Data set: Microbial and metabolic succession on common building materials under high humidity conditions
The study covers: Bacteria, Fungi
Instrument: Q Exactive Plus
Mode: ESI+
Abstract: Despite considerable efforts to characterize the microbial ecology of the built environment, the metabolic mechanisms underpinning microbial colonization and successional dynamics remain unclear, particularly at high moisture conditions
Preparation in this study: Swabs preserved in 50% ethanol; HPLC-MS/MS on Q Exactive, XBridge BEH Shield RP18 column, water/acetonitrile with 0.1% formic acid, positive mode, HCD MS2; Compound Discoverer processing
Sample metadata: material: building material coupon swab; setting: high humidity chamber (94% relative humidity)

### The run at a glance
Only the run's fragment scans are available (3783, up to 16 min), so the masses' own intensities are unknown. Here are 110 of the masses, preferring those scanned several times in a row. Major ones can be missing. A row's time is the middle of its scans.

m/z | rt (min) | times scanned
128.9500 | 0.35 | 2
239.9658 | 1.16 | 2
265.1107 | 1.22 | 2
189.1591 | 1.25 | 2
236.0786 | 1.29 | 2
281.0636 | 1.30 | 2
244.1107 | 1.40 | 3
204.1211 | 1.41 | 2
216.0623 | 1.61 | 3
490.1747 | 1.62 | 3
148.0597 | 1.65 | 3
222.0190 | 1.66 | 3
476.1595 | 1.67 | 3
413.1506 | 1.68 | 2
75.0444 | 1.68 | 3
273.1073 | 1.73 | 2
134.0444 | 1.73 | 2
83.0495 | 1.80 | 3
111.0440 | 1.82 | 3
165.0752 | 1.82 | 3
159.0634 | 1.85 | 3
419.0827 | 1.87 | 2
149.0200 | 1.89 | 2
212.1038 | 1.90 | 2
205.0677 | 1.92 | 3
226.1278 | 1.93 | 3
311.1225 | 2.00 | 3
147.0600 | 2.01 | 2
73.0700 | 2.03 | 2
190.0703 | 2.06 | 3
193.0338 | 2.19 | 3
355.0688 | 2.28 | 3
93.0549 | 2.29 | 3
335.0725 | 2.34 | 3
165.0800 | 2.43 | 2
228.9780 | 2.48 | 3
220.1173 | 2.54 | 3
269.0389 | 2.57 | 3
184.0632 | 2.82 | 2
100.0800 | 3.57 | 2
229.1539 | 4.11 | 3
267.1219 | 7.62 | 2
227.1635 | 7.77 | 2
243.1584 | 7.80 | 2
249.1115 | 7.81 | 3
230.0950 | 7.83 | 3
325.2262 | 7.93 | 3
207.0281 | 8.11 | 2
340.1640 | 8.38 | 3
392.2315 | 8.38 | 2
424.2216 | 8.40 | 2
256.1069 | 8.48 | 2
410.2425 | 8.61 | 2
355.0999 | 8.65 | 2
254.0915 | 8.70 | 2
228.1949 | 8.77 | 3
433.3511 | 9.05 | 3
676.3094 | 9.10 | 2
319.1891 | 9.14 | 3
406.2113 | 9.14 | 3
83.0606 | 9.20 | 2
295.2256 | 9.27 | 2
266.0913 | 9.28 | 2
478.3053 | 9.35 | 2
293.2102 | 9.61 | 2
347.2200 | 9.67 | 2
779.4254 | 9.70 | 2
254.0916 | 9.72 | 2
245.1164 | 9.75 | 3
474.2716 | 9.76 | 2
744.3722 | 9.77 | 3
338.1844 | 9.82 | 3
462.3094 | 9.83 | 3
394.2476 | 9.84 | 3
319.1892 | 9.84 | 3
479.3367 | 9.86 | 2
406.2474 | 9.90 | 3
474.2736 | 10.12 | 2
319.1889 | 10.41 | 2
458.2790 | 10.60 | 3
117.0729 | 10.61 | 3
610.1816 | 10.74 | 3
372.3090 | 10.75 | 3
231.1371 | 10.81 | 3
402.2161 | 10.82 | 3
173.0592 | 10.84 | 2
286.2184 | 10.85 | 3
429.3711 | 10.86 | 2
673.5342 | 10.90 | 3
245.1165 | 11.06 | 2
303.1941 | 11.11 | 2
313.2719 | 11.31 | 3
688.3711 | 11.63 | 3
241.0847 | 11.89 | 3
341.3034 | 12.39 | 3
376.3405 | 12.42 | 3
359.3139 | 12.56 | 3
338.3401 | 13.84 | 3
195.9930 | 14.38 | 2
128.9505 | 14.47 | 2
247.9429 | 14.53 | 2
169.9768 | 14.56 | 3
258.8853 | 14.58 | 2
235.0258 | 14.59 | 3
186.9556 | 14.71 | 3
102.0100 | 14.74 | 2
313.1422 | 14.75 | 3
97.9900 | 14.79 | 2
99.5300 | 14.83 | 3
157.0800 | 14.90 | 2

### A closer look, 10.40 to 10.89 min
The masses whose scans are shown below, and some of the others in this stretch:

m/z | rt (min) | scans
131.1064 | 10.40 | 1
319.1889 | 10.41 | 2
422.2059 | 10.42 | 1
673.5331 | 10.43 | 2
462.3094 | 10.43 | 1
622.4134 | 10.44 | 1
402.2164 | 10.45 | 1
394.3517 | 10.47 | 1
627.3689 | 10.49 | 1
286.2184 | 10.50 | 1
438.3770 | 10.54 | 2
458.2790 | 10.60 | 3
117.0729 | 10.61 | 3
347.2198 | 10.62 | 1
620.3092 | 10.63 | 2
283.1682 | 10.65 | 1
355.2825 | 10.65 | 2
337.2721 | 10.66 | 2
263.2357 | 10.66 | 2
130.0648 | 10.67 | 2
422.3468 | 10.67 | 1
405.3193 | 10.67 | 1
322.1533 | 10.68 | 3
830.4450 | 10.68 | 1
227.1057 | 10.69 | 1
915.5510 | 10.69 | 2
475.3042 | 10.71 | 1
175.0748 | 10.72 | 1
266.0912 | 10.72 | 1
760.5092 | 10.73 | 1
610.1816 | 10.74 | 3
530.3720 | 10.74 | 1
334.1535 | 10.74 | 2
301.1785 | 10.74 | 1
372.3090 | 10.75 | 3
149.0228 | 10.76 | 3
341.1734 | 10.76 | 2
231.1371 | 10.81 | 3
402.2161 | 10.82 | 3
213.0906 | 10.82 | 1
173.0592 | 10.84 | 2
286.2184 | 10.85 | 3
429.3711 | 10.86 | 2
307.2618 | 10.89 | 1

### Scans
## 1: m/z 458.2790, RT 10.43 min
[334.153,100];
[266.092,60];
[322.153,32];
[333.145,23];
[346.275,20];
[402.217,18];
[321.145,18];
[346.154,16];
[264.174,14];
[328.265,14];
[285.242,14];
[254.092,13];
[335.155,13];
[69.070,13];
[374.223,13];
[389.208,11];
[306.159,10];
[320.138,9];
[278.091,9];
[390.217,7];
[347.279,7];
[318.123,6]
Likely formula C29H35N3O2 ([M+H]+, ion C29H36N3O2+). Likely class: Indoles and derivatives.
Fragment ions:
69.070 = C5H9+
254.092 = C14H12N3O2+
264.174 = C19H22N+
266.092 = C15H12N3O2+
306.159 = C19H20N3O+
318.123 = C19H16N3O2+
320.138 = C19H18N3O2+
322.153 = C19H20N3O2+
333.145 = C20H19N3O2+•
346.154 = C21H20N3O2+
374.223 = C24H28N3O+ (loss of C5H8O)
389.208 = C24H27N3O2+•
390.217 = C24H28N3O2+ (loss of C5H8)
402.217 = C25H28N3O2+ (loss of C4H8)
Chance of each structure for C29H35N3O2 [M+H]+:
C=CC(C)(C)c1[nH]c2c(CC=C(C)C)cc(CC=C(C)C)cc2c1C=c1nc(O)c(=C)[nH]c1=O (9%)
C=CC(C)(C)c1[nH]c2ccc(CC=C(C)C)c(CC=C(C)C)c2c1C=c1nc(O)c(=C)[nH]c1=O (3%)
none of these (88%)

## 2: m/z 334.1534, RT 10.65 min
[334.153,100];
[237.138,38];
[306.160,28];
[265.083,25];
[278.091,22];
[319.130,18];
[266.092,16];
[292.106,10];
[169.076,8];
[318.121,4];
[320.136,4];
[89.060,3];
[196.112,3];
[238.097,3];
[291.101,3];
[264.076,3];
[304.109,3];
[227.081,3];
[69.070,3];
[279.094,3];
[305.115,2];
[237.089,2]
Likely calcium adduct ion: CaC13H28NO6+.

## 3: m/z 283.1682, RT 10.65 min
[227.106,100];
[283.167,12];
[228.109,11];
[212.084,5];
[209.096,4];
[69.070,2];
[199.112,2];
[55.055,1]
The ion is C19H23O2+.
Fragment ions:
227.106 = C15H15O2+ (loss of C4H8)
283.167 = C19H23O2+ (precursor)

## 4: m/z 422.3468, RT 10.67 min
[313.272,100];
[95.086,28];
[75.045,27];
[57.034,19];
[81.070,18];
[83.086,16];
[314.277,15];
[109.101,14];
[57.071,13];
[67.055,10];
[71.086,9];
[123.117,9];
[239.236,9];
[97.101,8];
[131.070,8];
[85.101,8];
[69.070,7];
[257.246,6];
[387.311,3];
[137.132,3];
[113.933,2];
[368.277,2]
Likely formula C22H44O6 ([M+NH4]+, ion C22H48NO6+). Likely class: Glycerolipids.
Fragment ions:
57.034 = C3H5O+
57.071 = C4H9+
67.055 = C5H7+
69.070 = C5H9+
71.086 = C5H11+
75.045 = C3H7O2+
81.070 = C6H9+
83.086 = C6H11+
85.101 = C6H13+
95.086 = C7H11+
97.101 = C7H13+
109.101 = C8H13+
123.117 = C9H15+
131.070 = C6H11O3+
257.246 = C16H33O2+
313.272 = C19H37O3+
Chance of each structure for C22H44O6 [M+NH4]+:
[3-(2,3-dihydroxypropoxy)-2-hydroxypropyl] hexadecanoate, CCCCCCCCCCCCCCCC(=O)OCC(O)COCC(O)CO (42%)
CC(C)CCCCCCCCCCCCC(=O)OCC(O)COCC(O)CO (5%)
CCCCCCCCCCCCCCCC(=O)OC(CO)COCC(O)CO (in silico) (5%)
[2-(2,3-dihydroxypropoxy)-3-hydroxypropyl] hexadecanoate, CCCCCCCCCCCCCCCC(=O)OCC(CO)OCC(O)CO (4%)
none of these (44%)

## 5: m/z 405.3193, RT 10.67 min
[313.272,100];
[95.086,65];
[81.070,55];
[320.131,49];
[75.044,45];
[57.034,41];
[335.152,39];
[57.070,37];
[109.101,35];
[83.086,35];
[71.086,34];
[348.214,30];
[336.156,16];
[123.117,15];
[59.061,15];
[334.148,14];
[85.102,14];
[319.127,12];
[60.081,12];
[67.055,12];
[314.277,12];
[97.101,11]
Appears at about the same time as scan 4, and together they fit one molecule, C22H44O6, as [M+NH4]+ there and [M+H]+ here. [M+H]+ of C22H44O6; a weak lead is [3-(2,3-dihydroxypropoxy)-2-hydroxypropyl] hexadecanoate, CCCCCCCCCCCCCCCC(=O)OCC(O)COCC(O)CO or something close to it. Likely class: Glycerolipids.
Fragment ions:
57.034 = C3H5O+
57.070 = C4H9+
67.055 = C5H7+
71.086 = C5H11+
75.044 = C3H7O2+
81.070 = C6H9+
83.086 = C6H11+
85.102 = C6H13+
95.086 = C7H11+
97.101 = C7H13+
109.101 = C8H13+
123.117 = C9H15+
313.272 = C19H37O3+ (loss of C3H8O3)
Chance of each structure for C22H44O6 [M+H]+:
[3-(2,3-dihydroxypropoxy)-2-hydroxypropyl] hexadecanoate, CCCCCCCCCCCCCCCC(=O)OCC(O)COCC(O)CO (34%)
[2-(2,3-dihydroxypropoxy)-3-hydroxypropyl] hexadecanoate, CCCCCCCCCCCCCCCC(=O)OCC(CO)OCC(O)CO (6%)
CCCCCCCCCCCCCCCC(=O)OC(CO)COCC(O)CO (in silico) (3%)
none of these (57%)

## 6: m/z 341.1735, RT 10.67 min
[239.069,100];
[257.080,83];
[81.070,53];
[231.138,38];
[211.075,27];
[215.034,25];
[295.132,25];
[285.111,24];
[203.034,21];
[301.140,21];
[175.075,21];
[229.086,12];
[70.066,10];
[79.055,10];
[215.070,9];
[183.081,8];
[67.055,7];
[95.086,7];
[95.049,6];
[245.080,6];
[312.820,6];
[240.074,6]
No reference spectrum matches. No confident formula. Precursor loses C2H6O to 295.132, C4H8 to 285.111. Fragments with one fitting formula: 95.086 C7H11+, 95.049 C6H7O+, 81.070 C6H9+, 79.055 C6H7+, 70.066 C4H8N+, 67.055 C5H7+.

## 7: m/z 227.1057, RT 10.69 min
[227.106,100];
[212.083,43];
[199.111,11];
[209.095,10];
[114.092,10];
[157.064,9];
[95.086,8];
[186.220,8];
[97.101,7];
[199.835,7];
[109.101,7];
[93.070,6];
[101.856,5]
The ion is C15H15O2+.
Fragment ions:
93.070 = C7H9+
95.086 = C7H11+
157.064 = C11H9O+ (loss of C4H6O)
199.111 = C14H15O+ (loss of CO)
209.095 = C15H13O+ (loss of H2O)
212.083 = C14H12O2+•
227.106 = C15H15O2+ (precursor)

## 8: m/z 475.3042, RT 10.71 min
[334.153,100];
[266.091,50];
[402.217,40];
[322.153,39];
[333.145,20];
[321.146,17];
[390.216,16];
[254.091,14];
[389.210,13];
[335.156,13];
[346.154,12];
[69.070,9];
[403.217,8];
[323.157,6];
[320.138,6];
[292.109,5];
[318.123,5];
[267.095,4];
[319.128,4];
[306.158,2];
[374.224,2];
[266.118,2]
Likely formula C29H35N3O2 ([M+NH4]+, ion C29H39N4O2+).
Fragment ions:
69.070 = C5H9+
254.091 = C14H12N3O2+
266.091 = C15H12N3O2+
292.109 = C17H14N3O2+
318.123 = C19H16N3O2+
320.138 = C19H18N3O2+
321.146 = C19H19N3O2+•
322.153 = C19H20N3O2+
333.145 = C20H19N3O2+•
334.153 = C20H20N3O2+
346.154 = C21H20N3O2+
389.210 = C24H27N3O2+•
390.216 = C24H28N3O2+ (loss of C5H11N)
402.217 = C25H28N3O2+ (loss of C4H11N)

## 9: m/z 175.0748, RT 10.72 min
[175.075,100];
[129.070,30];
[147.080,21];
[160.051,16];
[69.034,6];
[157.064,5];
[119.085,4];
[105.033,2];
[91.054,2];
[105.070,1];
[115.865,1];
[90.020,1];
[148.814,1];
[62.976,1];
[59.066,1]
The ion is C11H11O2+.
Fragment ions:
69.034 = C4H5O+
91.054 = C7H7+ (loss of C4H4O2)
105.033 = C7H5O+ (loss of C4H6O)
105.070 = C8H9+ (loss of C3H2O2)
119.085 = C9H11+ (loss of C2O2)
129.070 = C10H9+ (loss of CH2O2)
147.080 = C10H11O+ (loss of CO)
157.064 = C11H9O+ (loss of H2O)
160.051 = C10H8O2+•
175.075 = C11H11O2+ (precursor)

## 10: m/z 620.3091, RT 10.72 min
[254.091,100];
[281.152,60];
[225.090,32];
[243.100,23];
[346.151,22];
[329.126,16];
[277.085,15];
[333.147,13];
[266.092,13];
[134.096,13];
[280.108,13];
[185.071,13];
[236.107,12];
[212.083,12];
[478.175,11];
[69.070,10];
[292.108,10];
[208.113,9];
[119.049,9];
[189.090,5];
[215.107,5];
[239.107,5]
[M+H]+ of C38H41N3O5; a weak lead is C=CC(C)(C)c1[nH]c2ccccc2c1C=C1NC(=O)C2(CC(C)C=CC2C=Cc2c(O)cc(CC=C(C)C)c(O)c2C=O)NC1=O or something close to it.
Fragment ions:
69.070 = C5H9+
119.049 = C8H7O+
134.096 = C9H12N+
185.071 = C11H9N2O+
189.090 = C12H13O2+
208.113 = C15H14N+
212.083 = C14H12O2+•
215.107 = C14H15O2+
225.090 = C15H13O2+
236.107 = C16H14NO+
239.107 = C16H15O2+
243.100 = C13H13N3O2+•
254.091 = C14H12N3O2+
266.092 = C15H12N3O2+
277.085 = C18H13O3+
280.108 = C16H14N3O2+
281.152 = C19H21O2+
292.108 = C17H14N3O2+
329.126 = C18H19NO5+•
333.147 = C22H21O3+
346.151 = C18H22N2O5+•
478.175 = C29H24N3O4+
Chance of each structure for C38H41N3O5 [M+H]+:
C=CC(C)(C)c1[nH]c2ccccc2c1C=C1NC(=O)C2(CC(C)C=CC2C=Cc2c(O)cc(CC=C(C)C)c(O)c2C=O)NC1=O (25%)
C=CC(C)(C)c1[nH]c2ccccc2c1C=C1NC(=O)C2(CC(C=Cc3c(O)cc(CC=C(C)C)c(O)c3C=O)C=CC2C)NC1=O (11%)
none of these (64%)

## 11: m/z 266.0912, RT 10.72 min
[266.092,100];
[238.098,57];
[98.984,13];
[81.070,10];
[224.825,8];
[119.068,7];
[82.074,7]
[M+H]+ of C15H11N3O2; best candidate, uncertain: Cc1cc(=O)c2c(ccc3[nH]c(-c4ccco4)nc32)[nH]1.
Fragment ions:
238.098 = C14H12N3O+ (loss of CO)
266.092 = C15H12N3O2+ (precursor)
Chance of each structure for C15H11N3O2 [M+H]+:
Cc1cc(=O)c2c(ccc3[nH]c(-c4ccco4)nc32)[nH]1 (52%)
none of these (48%)

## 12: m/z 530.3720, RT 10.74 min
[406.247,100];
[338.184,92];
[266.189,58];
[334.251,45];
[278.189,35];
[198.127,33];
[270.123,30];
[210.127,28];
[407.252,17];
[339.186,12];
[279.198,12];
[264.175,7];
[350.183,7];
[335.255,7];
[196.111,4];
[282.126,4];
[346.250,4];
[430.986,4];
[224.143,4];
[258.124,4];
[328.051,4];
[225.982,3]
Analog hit: echinulin | C=CC(C)(C)c1[nH]c2c(CC=C(C)C)cc(CC=C(C)C)cc2c1CC1NC(=O)C(C)NC1=O | [M+H]+ | delta +68.0626 | +C5H8. That gives C34H47N3O2 ([M+H]+). The link is tentative.
Fragment ions:
196.111 = C14H14N+
198.127 = C14H16N+
210.127 = C15H16N+
224.143 = C16H18N+
264.175 = C19H22N+
266.189 = C19H24N+
270.123 = C15H16N3O2+
278.189 = C20H24N+
279.198 = C20H25N+•
282.126 = C21H16N+
334.251 = C24H32N+
338.184 = C20H24N3O2+
346.250 = C20H32N3O2+
406.247 = C25H32N3O2+

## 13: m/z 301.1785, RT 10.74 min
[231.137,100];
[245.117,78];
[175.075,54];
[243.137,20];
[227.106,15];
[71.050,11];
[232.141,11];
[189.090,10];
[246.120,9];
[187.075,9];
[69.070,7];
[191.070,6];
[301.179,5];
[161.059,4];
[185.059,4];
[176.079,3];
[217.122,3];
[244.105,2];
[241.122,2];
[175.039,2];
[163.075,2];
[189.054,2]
The ion is C19H25O3+.
Fragment ions:
69.070 = C5H9+
71.050 = C4H7O+
161.059 = C10H9O2+
175.075 = C11H11O2+
185.059 = C12H9O2+
187.075 = C12H11O2+
189.090 = C12H13O2+
191.070 = C11H11O3+
227.106 = C15H15O2+ (loss of C4H10O)
231.137 = C15H19O2+ (loss of C4H6O)
243.137 = C16H19O2+ (loss of C3H6O)
245.117 = C15H17O3+ (loss of C4H8)
301.179 = C19H25O3+ (precursor)

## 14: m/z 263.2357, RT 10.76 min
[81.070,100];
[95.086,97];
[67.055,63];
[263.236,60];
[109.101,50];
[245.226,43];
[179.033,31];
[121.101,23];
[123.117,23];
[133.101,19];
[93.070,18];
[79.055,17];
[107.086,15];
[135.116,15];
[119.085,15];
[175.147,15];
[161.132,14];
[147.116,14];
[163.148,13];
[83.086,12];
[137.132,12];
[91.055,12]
The ion is C18H31O+.
Fragment ions:
67.055 = C5H7+
79.055 = C6H7+
81.070 = C6H9+
83.086 = C6H11+
91.055 = C7H7+
93.070 = C7H9+
95.086 = C7H11+
107.086 = C8H11+
109.101 = C8H13+
119.085 = C9H11+
121.101 = C9H13+
123.117 = C9H15+
133.101 = C10H13+
135.116 = C10H15+
137.132 = C10H17+
147.116 = C11H15+
161.132 = C12H17+
163.148 = C12H19+
175.147 = C13H19+ (loss of C5H12O)
245.226 = C18H29+ (loss of H2O)
263.236 = C18H31O+ (precursor)

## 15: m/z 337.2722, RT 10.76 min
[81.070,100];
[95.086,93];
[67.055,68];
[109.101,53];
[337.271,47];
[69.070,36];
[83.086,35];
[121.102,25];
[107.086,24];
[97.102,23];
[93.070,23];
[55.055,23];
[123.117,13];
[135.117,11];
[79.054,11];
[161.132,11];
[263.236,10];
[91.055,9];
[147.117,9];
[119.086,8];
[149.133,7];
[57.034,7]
The ion is C21H37O3+.
Fragment ions:
55.055 = C4H7+
57.034 = C3H5O+
67.055 = C5H7+
69.070 = C5H9+
79.054 = C6H7+
81.070 = C6H9+
83.086 = C6H11+
91.055 = C7H7+
93.070 = C7H9+
95.086 = C7H11+
97.102 = C7H13+
107.086 = C8H11+
109.101 = C8H13+
119.086 = C9H11+
121.102 = C9H13+
123.117 = C9H15+
135.117 = C10H15+
147.117 = C11H15+
149.133 = C11H17+
161.132 = C12H17+
263.236 = C18H31O+ (loss of C3H6O2)
337.271 = C21H37O3+ (precursor)

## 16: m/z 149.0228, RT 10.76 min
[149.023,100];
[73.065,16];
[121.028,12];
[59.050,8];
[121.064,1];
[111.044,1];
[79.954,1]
The ion is C8H5O3+.

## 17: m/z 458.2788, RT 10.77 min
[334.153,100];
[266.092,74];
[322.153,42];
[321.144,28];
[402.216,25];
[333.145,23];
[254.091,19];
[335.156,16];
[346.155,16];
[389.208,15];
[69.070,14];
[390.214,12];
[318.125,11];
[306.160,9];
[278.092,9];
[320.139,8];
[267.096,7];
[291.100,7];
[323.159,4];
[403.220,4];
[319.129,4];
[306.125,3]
Likely formula C29H35N3O2 ([M+H]+, ion C29H36N3O2+). Likely class: Indoles and derivatives.
Fragment ions:
69.070 = C5H9+
254.091 = C14H12N3O2+
266.092 = C15H12N3O2+
278.092 = C16H12N3O2+
306.160 = C19H20N3O+
318.125 = C19H16N3O2+
320.139 = C19H18N3O2+
333.145 = C20H19N3O2+•
346.155 = C21H20N3O2+
389.208 = C24H27N3O2+•
402.216 = C25H28N3O2+ (loss of C4H8)
Chance of each structure for C29H35N3O2 [M+H]+:
C=CC(C)(C)c1[nH]c2c(CC=C(C)C)cc(CC=C(C)C)cc2c1C=c1nc(O)c(=C)[nH]c1=O (9%)
C=CC(C)(C)c1[nH]c2ccc(CC=C(C)C)c(CC=C(C)C)c2c1C=c1nc(O)c(=C)[nH]c1=O (3%)
none of these (88%)

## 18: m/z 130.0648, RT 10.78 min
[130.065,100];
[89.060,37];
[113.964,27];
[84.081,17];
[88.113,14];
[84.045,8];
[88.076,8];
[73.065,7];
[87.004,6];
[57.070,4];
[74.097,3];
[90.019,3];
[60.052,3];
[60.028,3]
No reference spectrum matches. No confident formula. Fragments with one fitting formula: 73.065 C4H9O+, 57.070 C4H9+.

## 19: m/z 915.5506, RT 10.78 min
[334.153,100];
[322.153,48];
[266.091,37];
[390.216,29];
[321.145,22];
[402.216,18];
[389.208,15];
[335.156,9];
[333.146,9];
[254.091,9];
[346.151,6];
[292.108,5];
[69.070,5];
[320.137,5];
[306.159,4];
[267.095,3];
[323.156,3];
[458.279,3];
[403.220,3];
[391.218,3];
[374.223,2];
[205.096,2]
Appears at about the same time as scan 8, and together they fit one molecule, C29H35N3O2, as [M+NH4]+ there and [2M+H]+ here. That would make the ion C58H71N6O4+.
Fragment ions:
69.070 = C5H9+
254.091 = C14H12N3O2+
266.091 = C15H12N3O2+
292.108 = C17H14N3O2+
306.159 = C19H20N3O+
320.137 = C14H18N5O4+
321.145 = C17H17N6O+
333.146 = C18H17N6O+
346.151 = C16H20N5O4+
389.208 = C22H25N6O+
402.216 = C25H28N3O2+

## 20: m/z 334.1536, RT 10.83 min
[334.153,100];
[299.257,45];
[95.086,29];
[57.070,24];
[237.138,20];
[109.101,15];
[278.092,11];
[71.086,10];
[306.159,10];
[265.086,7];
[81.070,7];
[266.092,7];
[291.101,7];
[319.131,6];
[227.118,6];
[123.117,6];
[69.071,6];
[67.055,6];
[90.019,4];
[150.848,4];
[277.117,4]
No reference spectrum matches. No confident formula. Precursor loses CO to 306.159, C4H8 to 278.092, C5H8 to 266.092. Fragments with one fitting formula: 123.117 C9H15+, 109.101 C8H13+, 95.086 C7H11+, 81.070 C6H9+, 71.086 C5H11+, 69.071 C5H9+, 67.055 C5H7+, 57.070 C4H9+.

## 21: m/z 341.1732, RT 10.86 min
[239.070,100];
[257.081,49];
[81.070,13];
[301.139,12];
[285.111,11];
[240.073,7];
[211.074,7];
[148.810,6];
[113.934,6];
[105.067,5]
Tentative composition C21H25O4+.
Fragment ions:
81.070 = C6H9+
239.070 = C15H11O3+
257.081 = C15H13O4+ (loss of C6H12)
285.111 = C17H17O4+ (loss of C4H8)
Chance of each structure for C21H24O4 [M+H]+:
Cc1ccc(-c2ccc(C(=O)OC(C)C)cc2)c(C(=O)OC(C)C)c1 (17%)
hexyl 4-[2-(3,4-dihydroxyphenyl)ethenyl]benzoate, CCCCCCOC(=O)c1ccc(C=Cc2ccc(O)c(O)c2)cc1 (6%)
none of these (77%)

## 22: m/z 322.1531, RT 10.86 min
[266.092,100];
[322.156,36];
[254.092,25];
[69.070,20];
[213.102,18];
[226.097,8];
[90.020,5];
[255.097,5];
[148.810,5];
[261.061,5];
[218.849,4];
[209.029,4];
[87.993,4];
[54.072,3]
Likely formula C19H19N3O2 ([M+H]+, ion C19H20N3O2+).
Fragment ions:
69.070 = C5H9+
213.102 = C13H13N2O+
226.097 = C13H12N3O+ (loss of C6H8O)
254.092 = C14H12N3O2+ (loss of C5H8)
266.092 = C15H12N3O2+ (loss of C4H8)
322.156 = C19H20N3O2+ (precursor)
Chance of each structure for C19H19N3O2 [M+H]+:
C=CC(C)(C)c1[nH]c2ccccc2c1C=c1nc(O)c(=C)[nH]c1=O (41%)
CC(C)=CCc1cccc2c3c([nH]c12)-c1nc(O)cc(=O)n1CC3 (in silico) (4%)
none of these (55%)

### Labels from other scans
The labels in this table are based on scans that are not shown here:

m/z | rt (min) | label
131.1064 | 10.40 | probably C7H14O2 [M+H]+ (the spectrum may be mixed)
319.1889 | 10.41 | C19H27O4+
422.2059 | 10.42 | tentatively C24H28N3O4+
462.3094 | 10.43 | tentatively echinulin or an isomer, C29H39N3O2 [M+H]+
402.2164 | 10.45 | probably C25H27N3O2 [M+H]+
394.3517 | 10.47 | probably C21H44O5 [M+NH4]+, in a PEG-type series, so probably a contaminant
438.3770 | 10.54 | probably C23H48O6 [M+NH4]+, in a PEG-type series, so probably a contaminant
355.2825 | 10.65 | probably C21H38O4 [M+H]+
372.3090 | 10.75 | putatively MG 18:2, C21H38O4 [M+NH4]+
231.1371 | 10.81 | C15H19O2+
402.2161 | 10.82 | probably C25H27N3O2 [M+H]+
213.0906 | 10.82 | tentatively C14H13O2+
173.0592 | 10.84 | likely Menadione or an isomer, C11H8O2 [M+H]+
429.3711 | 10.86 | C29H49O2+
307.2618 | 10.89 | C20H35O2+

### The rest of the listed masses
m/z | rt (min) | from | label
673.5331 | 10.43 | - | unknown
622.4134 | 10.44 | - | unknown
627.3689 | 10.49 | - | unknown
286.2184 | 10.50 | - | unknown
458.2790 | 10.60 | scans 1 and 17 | probably C29H35N3O2 [M+H]+
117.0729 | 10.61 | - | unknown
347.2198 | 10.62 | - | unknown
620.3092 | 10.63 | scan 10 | tentatively C=CC(C)(C)c1[nH]c2ccccc2c1C=C1NC(=O)C2(CC(C)C=CC2C=Cc2c(O)cc(CC=C(C)C)c(O)c2C=O)NC1=O or an isomer, C38H41N3O5 [M+H]+
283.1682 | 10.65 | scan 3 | C19H23O2+
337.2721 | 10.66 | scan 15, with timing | probably [M+H-H2O]+ of the molecule that gives 355.2825 (C21H38O4)
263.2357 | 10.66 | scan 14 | C18H31O+
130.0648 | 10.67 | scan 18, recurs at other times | unknown (perhaps background, or a peak's tail)
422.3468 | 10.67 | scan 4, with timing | probably [M+NH4]+ of the molecule that gives 405.3193 (C22H44O6), usually a lab contaminant
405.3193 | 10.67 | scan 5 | tentatively [3-(2,3-dihydroxypropoxy)-2-hydroxypropyl] hexadecanoate or an isomer, C22H44O6 [M+H]+, usually a lab contaminant
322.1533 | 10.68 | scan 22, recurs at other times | probably C19H19N3O2 [M+H]+ (perhaps background, or a peak's tail)
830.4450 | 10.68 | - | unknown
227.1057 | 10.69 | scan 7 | C15H15O2+
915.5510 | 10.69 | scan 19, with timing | probably [2M+H]+ of the molecule that gives 475.3042 (C29H35N3O2)
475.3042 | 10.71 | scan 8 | probably C29H35N3O2 [M+NH4]+
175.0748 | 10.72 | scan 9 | C11H11O2+
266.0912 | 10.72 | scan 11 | tentatively Cc1cc(=O)c2c(ccc3[nH]c(-c4ccco4)nc32)[nH]1, C15H11N3O2 [M+H]+
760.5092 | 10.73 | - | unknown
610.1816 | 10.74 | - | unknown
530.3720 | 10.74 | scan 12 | probably C34H47N3O2 [M+H]+
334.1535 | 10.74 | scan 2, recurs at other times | probably a calcium adduct ion (perhaps background, or a peak's tail)
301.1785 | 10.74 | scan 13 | C19H25O3+
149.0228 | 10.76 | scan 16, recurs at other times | probably C8H5O3+ (perhaps background, or a peak's tail)
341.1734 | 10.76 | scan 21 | tentatively C21H25O4+
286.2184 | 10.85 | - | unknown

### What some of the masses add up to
- At 10.65 min, 2 masses probably come from one molecule, C21H38O4: 355.2825 [M+H]+ and 337.2721 [M+H-H2O]+.
- At 10.67 min, 2 masses probably come from one molecule, tentatively [3-(2,3-dihydroxypropoxy)-2-hydroxypropyl] hexadecanoate or an isomer (C22H44O6), usually a lab contaminant: 405.3193 [M+H]+ and 422.3468 [M+NH4]+.
- At 10.71 min, 2 masses probably come from one molecule, C29H35N3O2: 475.3042 [M+NH4]+ and 915.5510 [2M+H]+.